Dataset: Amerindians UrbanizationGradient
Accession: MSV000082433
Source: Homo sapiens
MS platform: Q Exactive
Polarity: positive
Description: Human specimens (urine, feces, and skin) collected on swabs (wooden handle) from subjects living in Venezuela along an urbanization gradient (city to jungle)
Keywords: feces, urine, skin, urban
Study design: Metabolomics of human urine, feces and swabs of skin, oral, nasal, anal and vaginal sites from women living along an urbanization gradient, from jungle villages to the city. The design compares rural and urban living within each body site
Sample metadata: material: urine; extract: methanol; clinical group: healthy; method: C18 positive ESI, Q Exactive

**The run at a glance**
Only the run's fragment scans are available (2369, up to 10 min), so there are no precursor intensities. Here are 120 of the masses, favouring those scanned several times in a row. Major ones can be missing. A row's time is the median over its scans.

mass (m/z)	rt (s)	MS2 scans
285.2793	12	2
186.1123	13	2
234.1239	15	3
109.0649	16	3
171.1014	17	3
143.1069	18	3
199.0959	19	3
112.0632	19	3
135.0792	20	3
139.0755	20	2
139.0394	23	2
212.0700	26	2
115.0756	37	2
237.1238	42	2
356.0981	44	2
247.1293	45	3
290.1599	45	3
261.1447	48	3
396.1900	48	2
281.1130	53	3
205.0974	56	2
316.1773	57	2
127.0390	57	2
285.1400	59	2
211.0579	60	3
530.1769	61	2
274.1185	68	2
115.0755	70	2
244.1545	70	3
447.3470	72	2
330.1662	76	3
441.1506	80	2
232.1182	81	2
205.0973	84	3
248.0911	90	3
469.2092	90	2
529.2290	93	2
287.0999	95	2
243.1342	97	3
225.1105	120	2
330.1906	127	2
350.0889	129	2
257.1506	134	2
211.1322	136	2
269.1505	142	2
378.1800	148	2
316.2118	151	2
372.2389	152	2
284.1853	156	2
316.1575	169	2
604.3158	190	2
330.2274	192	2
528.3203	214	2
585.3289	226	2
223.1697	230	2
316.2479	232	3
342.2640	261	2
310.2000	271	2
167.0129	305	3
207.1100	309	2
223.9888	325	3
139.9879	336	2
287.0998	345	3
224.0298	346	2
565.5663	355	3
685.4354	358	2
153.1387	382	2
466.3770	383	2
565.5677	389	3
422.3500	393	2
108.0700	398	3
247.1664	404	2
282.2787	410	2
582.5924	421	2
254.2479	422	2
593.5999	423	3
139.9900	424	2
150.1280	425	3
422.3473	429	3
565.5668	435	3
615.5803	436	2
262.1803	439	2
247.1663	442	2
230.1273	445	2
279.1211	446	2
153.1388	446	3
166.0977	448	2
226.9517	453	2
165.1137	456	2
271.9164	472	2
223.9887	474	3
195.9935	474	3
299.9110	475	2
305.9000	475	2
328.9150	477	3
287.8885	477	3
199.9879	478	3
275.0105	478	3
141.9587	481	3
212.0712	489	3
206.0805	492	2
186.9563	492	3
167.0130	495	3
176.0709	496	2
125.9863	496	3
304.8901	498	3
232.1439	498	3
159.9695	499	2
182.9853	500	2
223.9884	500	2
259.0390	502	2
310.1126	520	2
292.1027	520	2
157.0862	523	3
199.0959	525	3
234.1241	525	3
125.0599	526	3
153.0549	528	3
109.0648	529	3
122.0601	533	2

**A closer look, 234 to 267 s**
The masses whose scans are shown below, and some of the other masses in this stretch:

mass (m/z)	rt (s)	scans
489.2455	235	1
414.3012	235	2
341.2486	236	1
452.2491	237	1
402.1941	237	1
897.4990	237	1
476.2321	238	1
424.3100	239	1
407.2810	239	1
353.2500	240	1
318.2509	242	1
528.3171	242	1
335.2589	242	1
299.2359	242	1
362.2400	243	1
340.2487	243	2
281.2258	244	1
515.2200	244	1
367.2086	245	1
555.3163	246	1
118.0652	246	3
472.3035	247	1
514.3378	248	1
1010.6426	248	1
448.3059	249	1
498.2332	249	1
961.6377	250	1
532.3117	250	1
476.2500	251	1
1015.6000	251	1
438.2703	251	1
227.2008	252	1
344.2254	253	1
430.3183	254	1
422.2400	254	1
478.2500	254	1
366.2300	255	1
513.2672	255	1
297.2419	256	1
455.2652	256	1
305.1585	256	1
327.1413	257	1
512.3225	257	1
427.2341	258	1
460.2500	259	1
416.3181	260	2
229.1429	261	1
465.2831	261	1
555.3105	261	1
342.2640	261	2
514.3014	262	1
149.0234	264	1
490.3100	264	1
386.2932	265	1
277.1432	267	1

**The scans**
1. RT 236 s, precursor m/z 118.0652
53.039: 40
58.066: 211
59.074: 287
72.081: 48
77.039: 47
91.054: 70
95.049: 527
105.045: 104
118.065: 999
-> Mass differences fit HCN to 91.054. Ion formula C8H8N+; adduct and structure open.

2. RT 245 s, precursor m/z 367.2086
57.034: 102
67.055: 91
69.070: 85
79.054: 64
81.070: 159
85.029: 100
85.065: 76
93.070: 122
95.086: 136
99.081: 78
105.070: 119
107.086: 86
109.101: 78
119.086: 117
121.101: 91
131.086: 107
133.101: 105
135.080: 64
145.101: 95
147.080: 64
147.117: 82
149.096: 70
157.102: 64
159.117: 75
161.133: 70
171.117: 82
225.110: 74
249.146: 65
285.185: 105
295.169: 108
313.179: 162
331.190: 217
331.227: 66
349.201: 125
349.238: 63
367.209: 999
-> Best ion formula, uncertain: C18H32NaO6+. A better scan would help confirm this.

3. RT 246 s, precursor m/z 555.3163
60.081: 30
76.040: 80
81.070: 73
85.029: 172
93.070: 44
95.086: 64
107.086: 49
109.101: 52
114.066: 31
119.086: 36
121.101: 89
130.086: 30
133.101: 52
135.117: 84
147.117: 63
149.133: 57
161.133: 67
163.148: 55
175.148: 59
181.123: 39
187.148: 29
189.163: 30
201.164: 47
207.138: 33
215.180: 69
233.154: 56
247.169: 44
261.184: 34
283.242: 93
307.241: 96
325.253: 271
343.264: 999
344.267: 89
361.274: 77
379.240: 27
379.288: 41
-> Peaks explained: 343.264 C23H35O2+, 325.253 C23H33O+, 283.242 C21H31+, 85.029 C4H5O2+. [M+H]+ of C29H46O10; probably CC(CC(=O)O)C1CCC2C3C(O)CC4CC(OC5OC(C(=O)O)C(O)C(O)C5O)CCC4(C)C3CCC12C or a near isomer.
Candidates for C29H46O10 [M+H]+, with the chance of each:
24% CC(CC(=O)O)C1CCC2C3C(O)CC4CC(OC5OC(C(=O)O)C(O)C(O)C5O)CCC4(C)C3CCC12C
4% CC(CC(=O)OC1OC(C(=O)O)C(O)C(O)C1O)C1CCC2C3C(O)CC4CC(O)CCC4(C)C3CCC12C
3% CC(CC(=O)O)C1CCC2C3CCC4CC(OC5OC(C(=O)O)C(O)C(O)C5O)CCC4(C)C3CC(O)C12C (in silico)
69% none of these

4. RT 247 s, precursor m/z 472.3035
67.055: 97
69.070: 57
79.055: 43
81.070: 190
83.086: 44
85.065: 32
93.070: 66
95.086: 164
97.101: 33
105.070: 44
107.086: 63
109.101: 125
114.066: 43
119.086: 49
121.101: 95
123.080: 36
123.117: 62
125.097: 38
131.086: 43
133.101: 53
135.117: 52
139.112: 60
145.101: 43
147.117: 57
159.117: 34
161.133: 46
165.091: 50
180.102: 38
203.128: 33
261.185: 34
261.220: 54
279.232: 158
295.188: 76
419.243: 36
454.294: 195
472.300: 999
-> Mass differences fit H2O to 454.294. Fragments with one fitting formula: 121.101 C9H13+, 109.101 C8H13+, 95.086 C7H11+, 81.070 C6H9+, 67.055 C5H7+. Ranked ion formulas (unconfirmed): C26H43NNaO5+ 0.20; C23H42N3O7+ 0.20.

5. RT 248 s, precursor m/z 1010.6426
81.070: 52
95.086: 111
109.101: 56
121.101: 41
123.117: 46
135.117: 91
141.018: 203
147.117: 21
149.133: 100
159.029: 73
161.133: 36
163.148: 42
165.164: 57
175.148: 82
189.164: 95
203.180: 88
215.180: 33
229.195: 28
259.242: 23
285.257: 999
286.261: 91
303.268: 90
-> Tentatively Pregnanediol glucuronide, CC(O)C1CCC2C3CCC4CC(OC5OC(C(=O)O)C(O)C(O)C5O)CCC4(C)C3CCC12C or a related isomer (C27H44O8, [2M+NH4]+). Likely class: Steroids and steroid derivatives. Another ion of the same compound would help confirm this.

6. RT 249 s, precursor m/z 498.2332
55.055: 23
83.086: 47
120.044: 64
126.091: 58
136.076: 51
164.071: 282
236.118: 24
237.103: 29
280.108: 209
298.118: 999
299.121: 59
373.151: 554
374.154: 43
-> Ion formula C22H37NNaO10+; adduct and structure open. Another ion of the same compound would help confirm this. Much of the strong signal is not assigned to this ion.

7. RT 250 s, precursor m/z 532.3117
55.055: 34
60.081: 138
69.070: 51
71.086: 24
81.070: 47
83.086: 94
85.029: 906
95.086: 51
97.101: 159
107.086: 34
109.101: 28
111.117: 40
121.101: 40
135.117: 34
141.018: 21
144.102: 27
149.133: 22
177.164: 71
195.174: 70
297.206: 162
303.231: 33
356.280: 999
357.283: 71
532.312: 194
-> Mass differences fit C6H8O6 to 356.280. Best ion formula, uncertain: C26H46NO10+.

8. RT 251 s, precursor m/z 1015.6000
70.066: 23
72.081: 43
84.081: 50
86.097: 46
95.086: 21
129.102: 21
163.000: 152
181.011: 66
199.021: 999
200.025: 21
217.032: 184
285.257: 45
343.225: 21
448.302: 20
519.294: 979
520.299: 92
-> Elutes with scan 5, and together they fit one molecule, C27H44O8, as [2M+NH4]+ there and [2M+Na]+ here. That would make the ion C54H88NaO16+.

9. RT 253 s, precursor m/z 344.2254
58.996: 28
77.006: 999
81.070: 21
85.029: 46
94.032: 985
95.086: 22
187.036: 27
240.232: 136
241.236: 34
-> Best ion formula, uncertain: C18H34NO3S+. A better scan would help confirm this.

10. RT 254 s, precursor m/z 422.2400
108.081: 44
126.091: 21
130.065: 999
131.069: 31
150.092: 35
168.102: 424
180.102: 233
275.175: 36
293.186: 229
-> Fragments with one fitting formula: 130.065 C9H8N+. Possible markers: 130.065 (indole methylene). Ranked ion formulas (unconfirmed): C20H40NO4S2+ 0.22.

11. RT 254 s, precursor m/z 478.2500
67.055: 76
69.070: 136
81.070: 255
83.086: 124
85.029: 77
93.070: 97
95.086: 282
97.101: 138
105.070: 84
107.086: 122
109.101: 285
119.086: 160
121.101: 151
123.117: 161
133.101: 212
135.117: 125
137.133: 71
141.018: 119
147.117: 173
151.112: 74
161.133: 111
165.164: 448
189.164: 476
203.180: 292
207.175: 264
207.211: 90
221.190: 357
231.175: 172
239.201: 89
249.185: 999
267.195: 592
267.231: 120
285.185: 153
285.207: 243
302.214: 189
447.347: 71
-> Fragments with one fitting formula: 165.164 C12H21+, 133.101 C10H13+, 109.101 C8H13+, 95.086 C7H11+, 81.070 C6H9+.

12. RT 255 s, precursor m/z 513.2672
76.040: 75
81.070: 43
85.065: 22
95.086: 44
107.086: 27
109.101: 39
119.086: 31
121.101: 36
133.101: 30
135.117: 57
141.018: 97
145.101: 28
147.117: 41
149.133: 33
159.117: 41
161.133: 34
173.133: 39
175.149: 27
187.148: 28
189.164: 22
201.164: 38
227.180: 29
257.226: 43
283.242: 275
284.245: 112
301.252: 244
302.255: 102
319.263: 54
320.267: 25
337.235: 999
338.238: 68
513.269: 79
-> Mass differences fit C6H8O6 to 337.235. Likely formula C24H42O10 ([M+Na]+, ion C24H42NaO10+). Likely class: Fatty Acyls. Another ion of the same compound would help confirm this.

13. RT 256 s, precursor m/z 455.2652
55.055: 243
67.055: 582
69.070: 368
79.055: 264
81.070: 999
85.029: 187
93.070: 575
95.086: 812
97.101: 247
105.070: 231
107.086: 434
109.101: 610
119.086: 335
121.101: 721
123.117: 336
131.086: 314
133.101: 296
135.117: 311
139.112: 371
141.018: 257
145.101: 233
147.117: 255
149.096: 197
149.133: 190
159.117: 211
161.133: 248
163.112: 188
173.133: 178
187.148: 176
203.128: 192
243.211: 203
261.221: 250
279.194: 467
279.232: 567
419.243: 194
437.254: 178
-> Mass differences fit H2O to 437.254, 2 H2O to 419.243, C6H8O6 to 279.232. Best ion formula, uncertain: C24H39O8+.

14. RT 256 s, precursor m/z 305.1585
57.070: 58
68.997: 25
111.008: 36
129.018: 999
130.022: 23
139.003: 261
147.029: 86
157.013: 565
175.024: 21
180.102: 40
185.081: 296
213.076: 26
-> Fragment formulas: 157.013 C6H5O5+, 129.018 C5H5O4+. Tentatively 5-butoxy-3-butoxycarbonyl-3-hydroxy-5-oxopentanoic acid, CCCCOC(=O)CC(O)(CC(=O)O)C(=O)OCCCC or a related isomer (C14H24O7, [M+H]+).
Candidates for C14H24O7 [M+H]+, with the chance of each:
36% 5-butoxy-3-butoxycarbonyl-3-hydroxy-5-oxopentanoic acid, CCCCOC(=O)CC(O)(CC(=O)O)C(=O)OCCCC
22% 1,3-Dibutyl citrate, CCCCOC(=O)CC(O)(CC(=O)OCCCC)C(=O)O
3% CCCCOC(=O)CC(O)(CC(=O)OCC)C(=O)OCC
39% none of these

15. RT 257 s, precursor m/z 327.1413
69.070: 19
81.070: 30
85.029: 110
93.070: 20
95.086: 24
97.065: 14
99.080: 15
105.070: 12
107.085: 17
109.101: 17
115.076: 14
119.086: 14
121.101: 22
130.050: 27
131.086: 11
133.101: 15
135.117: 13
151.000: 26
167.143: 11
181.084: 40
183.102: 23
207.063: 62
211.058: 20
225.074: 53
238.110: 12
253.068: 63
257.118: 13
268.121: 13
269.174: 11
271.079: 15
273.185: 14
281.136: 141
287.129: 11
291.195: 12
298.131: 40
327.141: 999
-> Comes out with scan 14, and together they fit one molecule, C14H24O7, as [M+H]+ there and [M+Na]+ here. So this ion is probably C14H24NaO7+.

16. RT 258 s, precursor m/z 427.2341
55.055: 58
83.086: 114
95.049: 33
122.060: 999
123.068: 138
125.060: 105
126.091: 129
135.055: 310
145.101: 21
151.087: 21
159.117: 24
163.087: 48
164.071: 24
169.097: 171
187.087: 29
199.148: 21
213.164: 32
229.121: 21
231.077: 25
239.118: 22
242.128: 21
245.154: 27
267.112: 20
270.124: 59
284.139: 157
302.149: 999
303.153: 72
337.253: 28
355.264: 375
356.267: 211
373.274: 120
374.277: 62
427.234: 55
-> Likely formula C23H30N4O4 ([M+H]+, ion C23H31N4O4+).

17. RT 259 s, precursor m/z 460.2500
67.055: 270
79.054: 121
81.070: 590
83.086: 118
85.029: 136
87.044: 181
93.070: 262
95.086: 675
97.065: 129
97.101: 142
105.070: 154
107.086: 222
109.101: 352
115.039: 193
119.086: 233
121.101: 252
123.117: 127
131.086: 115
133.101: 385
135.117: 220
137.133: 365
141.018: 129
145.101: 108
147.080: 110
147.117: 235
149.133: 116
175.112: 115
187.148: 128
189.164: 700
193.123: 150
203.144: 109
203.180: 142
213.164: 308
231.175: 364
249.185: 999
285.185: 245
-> Fragments with one fitting formula: 137.133 C10H17+, 133.101 C10H13+, 109.101 C8H13+, 95.086 C7H11+, 81.070 C6H9+. Ranked ion formulas (unconfirmed): C29H34NO4+ 0.27.

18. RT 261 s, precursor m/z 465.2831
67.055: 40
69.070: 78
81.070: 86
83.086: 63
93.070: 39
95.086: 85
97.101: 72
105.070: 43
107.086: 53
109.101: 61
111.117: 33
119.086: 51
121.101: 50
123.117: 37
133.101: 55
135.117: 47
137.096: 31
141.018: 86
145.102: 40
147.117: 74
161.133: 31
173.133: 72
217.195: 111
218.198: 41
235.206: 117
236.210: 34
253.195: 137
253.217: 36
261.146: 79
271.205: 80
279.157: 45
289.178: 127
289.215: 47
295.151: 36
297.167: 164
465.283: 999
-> Fragments with one fitting formula: 173.133 C13H17+, 147.117 C11H15+, 95.086 C7H11+, 81.070 C6H9+, 69.070 C5H9+. Ranked ion formulas (unconfirmed): C24H42NaO7+ 0.20.

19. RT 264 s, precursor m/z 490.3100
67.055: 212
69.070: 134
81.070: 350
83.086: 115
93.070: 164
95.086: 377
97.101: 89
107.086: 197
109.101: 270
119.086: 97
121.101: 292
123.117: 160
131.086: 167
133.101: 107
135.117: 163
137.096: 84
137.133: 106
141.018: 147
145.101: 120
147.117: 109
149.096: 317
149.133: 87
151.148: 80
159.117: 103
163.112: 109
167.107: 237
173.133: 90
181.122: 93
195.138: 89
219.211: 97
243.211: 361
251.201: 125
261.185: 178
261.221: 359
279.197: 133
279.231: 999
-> Fragments with one fitting formula: 149.096 C10H13O+, 121.101 C9H13+, 109.101 C8H13+, 95.086 C7H11+, 81.070 C6H9+.

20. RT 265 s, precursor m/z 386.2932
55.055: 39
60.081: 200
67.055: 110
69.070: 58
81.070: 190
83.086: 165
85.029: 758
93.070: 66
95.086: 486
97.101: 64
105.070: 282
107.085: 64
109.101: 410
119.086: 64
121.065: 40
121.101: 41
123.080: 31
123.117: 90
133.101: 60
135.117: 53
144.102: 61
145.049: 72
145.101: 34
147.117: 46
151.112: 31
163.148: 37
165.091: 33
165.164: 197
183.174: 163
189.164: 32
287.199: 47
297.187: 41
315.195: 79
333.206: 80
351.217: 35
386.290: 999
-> Best ion formula, uncertain: C21H40NO5+.

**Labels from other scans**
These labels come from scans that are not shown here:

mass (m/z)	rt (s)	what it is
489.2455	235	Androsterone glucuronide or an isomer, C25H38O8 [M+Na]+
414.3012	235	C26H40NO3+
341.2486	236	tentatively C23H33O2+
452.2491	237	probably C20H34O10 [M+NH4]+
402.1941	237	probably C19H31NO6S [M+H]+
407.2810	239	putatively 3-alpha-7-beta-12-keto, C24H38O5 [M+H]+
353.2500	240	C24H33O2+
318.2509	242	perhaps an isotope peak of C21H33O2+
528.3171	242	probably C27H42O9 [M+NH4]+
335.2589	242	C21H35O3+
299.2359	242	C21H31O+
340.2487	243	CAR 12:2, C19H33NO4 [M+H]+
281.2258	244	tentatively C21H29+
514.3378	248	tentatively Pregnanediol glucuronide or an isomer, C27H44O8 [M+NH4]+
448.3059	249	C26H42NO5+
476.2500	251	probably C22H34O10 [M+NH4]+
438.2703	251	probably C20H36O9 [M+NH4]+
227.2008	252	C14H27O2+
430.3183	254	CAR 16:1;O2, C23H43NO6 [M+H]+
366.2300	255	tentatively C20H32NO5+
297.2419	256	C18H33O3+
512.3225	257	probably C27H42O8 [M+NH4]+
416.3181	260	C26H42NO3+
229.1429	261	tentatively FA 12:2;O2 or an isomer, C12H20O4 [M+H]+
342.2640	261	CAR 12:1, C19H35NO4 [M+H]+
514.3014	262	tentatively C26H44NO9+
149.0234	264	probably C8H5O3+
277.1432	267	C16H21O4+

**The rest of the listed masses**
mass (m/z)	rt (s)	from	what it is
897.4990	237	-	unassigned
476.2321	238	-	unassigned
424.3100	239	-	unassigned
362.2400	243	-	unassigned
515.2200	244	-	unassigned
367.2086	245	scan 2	tentatively C18H32NaO6+
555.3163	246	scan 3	likely CC(CC(=O)O)C1CCC2C3C(O)CC4CC(OC5OC(C(=O)O)C(O)C(O)C5O)CCC4(C)C3CCC12C or an isomer, C29H46O10 [M+H]+
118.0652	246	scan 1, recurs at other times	probably C8H8N+ (perhaps background, or a peak's tail)
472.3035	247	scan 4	unassigned
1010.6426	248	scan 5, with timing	probably [2M+NH4]+ of the molecule that gives 514.3378 (tentatively Pregnanediol glucuronide or an isomer)
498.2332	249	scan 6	probably C22H37NNaO10+ (the spectrum may be mixed)
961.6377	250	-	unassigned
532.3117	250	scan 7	tentatively C26H46NO10+
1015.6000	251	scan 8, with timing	probably [2M+Na]+ of the molecule that gives 514.3378 (tentatively Pregnanediol glucuronide or an isomer)
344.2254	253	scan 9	tentatively C18H34NO3S+
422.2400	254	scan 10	unassigned
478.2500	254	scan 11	unassigned
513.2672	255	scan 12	probably C24H42O10 [M+Na]+
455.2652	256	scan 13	tentatively C24H39O8+
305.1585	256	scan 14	tentatively 5-butoxy-3-butoxycarbonyl-3-hydroxy-5-oxopentanoic acid or an isomer, C14H24O7 [M+H]+
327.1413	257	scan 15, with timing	probably [M+Na]+ of the molecule that gives 305.1585 (C14H24O7)
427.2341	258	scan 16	probably C23H30N4O4 [M+H]+
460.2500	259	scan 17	unassigned
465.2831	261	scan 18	unassigned
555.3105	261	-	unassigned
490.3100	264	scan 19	unassigned
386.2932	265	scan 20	tentatively C21H40NO5+

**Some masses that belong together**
- At 248 s, 3 masses probably come from one molecule, tentatively Pregnanediol glucuronide or an isomer (C27H44O8): 514.3378 [M+NH4]+, 1015.6000 [2M+Na]+ and 1010.6426 [2M+NH4]+.
- At 256 s, 2 masses probably come from one molecule, tentatively 5-butoxy-3-butoxycarbonyl-3-hydroxy-5-oxopentanoic acid or an isomer (C14H24O7): 305.1585 [M+H]+ and 327.1413 [M+Na]+.